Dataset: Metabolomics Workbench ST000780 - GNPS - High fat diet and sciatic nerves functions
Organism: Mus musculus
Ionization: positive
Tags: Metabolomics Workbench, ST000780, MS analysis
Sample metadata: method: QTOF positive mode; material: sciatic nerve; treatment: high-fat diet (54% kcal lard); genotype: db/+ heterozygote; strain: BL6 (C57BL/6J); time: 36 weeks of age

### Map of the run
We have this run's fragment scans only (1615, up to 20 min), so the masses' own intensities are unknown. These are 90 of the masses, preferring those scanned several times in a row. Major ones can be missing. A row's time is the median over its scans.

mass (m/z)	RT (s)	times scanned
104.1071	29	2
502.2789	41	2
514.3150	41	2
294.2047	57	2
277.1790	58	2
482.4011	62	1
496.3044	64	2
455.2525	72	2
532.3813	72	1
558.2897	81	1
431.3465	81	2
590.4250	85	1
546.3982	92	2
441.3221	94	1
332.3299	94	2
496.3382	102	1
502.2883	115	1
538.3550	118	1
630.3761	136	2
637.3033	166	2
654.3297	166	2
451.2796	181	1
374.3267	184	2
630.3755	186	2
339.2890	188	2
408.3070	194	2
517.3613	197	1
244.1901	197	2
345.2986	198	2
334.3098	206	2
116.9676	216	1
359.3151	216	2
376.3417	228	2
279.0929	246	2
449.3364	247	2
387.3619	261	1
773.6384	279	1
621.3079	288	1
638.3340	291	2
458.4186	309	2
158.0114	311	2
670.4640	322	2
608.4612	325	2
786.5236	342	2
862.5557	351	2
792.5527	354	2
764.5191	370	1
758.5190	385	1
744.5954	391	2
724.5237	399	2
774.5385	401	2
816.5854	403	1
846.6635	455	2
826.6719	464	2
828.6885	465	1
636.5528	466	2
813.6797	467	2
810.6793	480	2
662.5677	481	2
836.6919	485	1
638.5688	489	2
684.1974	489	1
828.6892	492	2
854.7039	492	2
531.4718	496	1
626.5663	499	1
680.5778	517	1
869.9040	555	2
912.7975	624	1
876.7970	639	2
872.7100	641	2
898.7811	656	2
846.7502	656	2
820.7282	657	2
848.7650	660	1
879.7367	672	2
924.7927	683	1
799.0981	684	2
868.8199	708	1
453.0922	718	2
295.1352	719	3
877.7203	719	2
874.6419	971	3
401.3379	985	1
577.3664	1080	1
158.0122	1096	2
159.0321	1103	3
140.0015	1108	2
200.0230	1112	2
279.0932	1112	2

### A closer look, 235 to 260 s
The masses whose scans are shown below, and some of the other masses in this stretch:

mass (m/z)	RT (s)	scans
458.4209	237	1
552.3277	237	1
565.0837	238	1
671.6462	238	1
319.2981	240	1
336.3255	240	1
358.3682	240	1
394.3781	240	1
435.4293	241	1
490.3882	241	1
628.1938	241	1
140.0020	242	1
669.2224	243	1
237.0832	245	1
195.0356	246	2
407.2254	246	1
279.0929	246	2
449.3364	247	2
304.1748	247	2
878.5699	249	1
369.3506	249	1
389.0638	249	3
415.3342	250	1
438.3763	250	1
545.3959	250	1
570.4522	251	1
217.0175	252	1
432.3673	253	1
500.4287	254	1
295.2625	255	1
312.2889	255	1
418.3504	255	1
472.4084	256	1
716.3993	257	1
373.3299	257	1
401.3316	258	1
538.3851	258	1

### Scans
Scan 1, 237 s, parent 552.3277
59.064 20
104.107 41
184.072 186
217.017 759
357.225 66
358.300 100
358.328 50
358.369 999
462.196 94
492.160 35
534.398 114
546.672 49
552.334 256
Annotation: Ranked ion formulas (unconfirmed): C26H51NO9P+ 0.25. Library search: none.

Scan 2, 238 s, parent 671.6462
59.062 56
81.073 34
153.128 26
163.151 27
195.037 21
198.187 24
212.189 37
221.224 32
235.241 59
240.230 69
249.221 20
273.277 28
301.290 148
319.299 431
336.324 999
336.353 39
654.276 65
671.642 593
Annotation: Peaks explained: 336.324 C22H42NO+, 319.299 C22H39O+, 301.290 C22H37+. The ion is C44H83N2O2+.

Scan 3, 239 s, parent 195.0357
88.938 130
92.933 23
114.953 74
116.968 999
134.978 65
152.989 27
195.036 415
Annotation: Likely inorganic or metal-containing ion.

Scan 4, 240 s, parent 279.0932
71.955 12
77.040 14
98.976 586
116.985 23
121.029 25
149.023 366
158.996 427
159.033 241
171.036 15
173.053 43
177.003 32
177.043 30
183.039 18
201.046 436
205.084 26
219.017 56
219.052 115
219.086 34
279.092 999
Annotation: The ion is C18H16OP+. Much of the strong signal is not assigned to this ion.

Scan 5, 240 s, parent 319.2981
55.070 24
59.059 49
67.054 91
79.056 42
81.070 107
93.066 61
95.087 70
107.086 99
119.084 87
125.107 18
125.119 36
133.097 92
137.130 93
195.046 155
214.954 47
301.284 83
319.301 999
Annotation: Fragments: 107.086 C8H11+, 95.087 C7H11+, 81.070 C6H9+, 67.054 C5H7+. Best ion formula, uncertain: C22H39O+.

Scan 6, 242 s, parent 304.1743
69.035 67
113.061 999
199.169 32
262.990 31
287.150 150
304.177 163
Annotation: Peaks explained: 287.150 C14H23O6+, 113.061 C6H9O2+. The ion is C14H26NO6+.

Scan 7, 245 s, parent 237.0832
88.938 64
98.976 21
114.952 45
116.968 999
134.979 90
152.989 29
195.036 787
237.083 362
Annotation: Likely inorganic or metal-containing ion.

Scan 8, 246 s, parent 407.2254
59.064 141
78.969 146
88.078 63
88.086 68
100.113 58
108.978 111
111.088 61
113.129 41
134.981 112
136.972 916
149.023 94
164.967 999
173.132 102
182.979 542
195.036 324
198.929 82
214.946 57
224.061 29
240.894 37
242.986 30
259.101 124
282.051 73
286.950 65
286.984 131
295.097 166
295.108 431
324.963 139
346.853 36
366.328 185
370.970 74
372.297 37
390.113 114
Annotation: Fragment formulas: 182.979 C4H7O4S2+, 164.967 C4H5O3S2+, 136.972 C3H5O2S2+. Tentatively CCCCC(CC)COC(=O)CSSCC(=O)OCC(CC)CCCC or a related isomer (C20H38O4S2, [M+H]+). Class: Carboxylic acids and derivatives.
Chance of each structure for C20H38O4S2 [M+H]+: CCCCC(CC)COC(=O)CSSCC(=O)OCC(CC)CCCC (0.40); other (0.60)

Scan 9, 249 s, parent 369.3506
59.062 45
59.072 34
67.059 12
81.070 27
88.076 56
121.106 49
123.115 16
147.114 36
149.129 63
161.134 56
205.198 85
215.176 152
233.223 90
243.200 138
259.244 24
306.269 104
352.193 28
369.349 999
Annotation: The ion is C27H45+. A better scan would help confirm this.

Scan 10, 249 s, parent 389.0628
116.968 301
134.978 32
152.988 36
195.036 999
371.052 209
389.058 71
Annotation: Possibly a dimer of the ion at 195.036. Formula: undetermined. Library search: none.

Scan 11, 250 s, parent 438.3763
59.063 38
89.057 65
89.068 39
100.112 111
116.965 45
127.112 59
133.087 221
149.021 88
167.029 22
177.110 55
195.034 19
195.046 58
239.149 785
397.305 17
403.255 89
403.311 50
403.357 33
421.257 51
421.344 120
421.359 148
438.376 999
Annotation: C23H52NO6+; most likely C23H48O6 as [M+NH4]+. No structure assigned. A better scan would help confirm this.
Chance of each structure for C23H48O6 [M+NH4]+: 2-[2-[2-[2-(2-tridecoxyethoxy)ethoxy]ethoxy]ethoxy]ethanol, CCCCCCCCCCCCCOCCOCCOCCOCCOCCO (0.16); CCCCCCCCCCCC(C)OCCOCCOCCOCCOCCO (in silico) (0.07); CC(C)CC(C)CCCC(C)CCOCCOCCOCCOCCOCCO (0.03); other (0.74)

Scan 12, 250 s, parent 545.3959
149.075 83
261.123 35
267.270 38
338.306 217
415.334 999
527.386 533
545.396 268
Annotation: Fragment formulas: 527.386 C29H55N2O4S+, 338.306 C21H40NO2+, 149.075 C5H13N2OS+. C29H57N2O5S+; most likely C29H56N2O5S as [M+H]+. No structure assigned.
Chance of each structure for C29H56N2O5S [M+H]+: CCCCCCCCCCCCCCCCCC(=O)SCCNC(=O)CCNC(=O)C(O)C(C)(C)CO (in silico) (0.17); other (0.83)

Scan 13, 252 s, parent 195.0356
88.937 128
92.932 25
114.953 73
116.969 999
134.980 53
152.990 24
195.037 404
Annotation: Likely inorganic or metal-containing ion.

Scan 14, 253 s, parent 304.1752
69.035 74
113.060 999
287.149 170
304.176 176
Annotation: Neutral losses: NH3 to 287.149. Assigned product ions: 287.149 C14H23O6+, 113.060 C6H9O2+. Tentatively C=C(C)C(=O)OCCOCCOCCOC(=O)C(=C)C or a related isomer (C14H22O6, [M+NH4]+).
Chance of each structure for C14H22O6 [M+NH4]+: C=C(C)C(=O)OCCOCCOCCOC(=O)C(=C)C (0.47); other (0.53)

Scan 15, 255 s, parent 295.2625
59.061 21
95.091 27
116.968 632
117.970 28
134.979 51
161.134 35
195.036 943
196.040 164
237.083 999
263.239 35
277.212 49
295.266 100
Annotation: Best ion formula, uncertain: C19H35O2+. This ion alone may not settle the call. Much of the strong signal is not assigned to this ion.

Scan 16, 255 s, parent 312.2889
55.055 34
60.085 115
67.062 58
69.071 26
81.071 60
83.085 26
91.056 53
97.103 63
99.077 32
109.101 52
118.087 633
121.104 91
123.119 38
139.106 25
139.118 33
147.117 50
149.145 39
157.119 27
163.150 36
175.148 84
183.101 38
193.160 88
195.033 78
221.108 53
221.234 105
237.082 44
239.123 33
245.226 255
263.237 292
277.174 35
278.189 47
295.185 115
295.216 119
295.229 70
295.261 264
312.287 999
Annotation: Fragments: 263.237 C18H31O+, 245.226 C18H29+, 118.087 C5H12NO2+. The ion is C19H38NO2+.
Chance of each structure for C19H34O2 [M+NH4]+: Methyl chaulmoograte, COC(=O)CCCCCCCCCCCCC1C=CCC1 (0.08); Methyl malvalate, CCCCCCCCC1=C(CCCCCCC(=O)OC)C1 (0.06); other (0.86)

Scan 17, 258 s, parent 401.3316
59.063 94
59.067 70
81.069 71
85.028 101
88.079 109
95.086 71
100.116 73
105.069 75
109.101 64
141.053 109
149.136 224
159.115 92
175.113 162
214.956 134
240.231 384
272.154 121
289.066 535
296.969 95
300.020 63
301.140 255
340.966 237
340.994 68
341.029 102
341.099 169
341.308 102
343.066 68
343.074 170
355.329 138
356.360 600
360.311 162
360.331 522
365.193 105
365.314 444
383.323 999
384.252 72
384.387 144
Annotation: Neutral losses: H2O to 383.323, 2 H2O to 365.314, CH2O2 to 355.329. By mass alone: 109.101 C8H13+, 95.086 C7H11+. Formula: undetermined. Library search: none.

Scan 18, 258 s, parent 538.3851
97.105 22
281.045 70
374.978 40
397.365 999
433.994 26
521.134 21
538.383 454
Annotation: Fragments are those of a lysophosphatidylethanolamine. Mass fits LPE 22:0, C27H56NO7P, as [M+H]+. The spectrum gives chain length, not branching or attachment site.

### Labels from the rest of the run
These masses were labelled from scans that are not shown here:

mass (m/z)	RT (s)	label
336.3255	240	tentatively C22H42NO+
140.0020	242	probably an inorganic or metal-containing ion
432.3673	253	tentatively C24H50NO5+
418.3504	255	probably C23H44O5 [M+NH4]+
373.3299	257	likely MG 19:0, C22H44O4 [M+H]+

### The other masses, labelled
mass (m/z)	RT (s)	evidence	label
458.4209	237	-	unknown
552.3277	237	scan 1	unknown
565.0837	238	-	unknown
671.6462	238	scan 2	C44H83N2O2+
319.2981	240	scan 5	tentatively C22H39O+
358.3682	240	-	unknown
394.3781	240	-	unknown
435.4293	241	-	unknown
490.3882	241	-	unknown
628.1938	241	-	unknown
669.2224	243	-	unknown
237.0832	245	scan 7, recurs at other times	probably an inorganic or metal-containing ion (perhaps background, or a peak's tail)
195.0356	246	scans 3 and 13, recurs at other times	probably an inorganic or metal-containing ion (perhaps background, or a peak's tail)
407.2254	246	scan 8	tentatively CCCCC(CC)COC(=O)CSSCC(=O)OCC(CC)CCCC or an isomer, C20H38O4S2 [M+H]+, usually a lab contaminant
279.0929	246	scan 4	probably C18H16OP+ (the spectrum may be mixed)
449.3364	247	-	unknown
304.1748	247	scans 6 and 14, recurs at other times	tentatively C=C(C)C(=O)OCCOCCOCCOC(=O)C(=C)C or an isomer, C14H22O6 [M+NH4]+, usually a lab contaminant (perhaps background, or a peak's tail)
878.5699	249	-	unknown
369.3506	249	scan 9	probably C27H45+
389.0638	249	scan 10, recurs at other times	unknown (perhaps background, or a peak's tail)
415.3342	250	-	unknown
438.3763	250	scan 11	probably C23H48O6 [M+NH4]+
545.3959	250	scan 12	probably C29H56N2O5S [M+H]+
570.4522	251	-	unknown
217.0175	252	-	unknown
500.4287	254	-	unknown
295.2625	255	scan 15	tentatively C19H35O2+ (the spectrum may be mixed)
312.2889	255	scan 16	C19H38NO2+
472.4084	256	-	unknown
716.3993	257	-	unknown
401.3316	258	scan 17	unknown
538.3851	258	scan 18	LPE 22:0, C27H56NO7P [M+H]+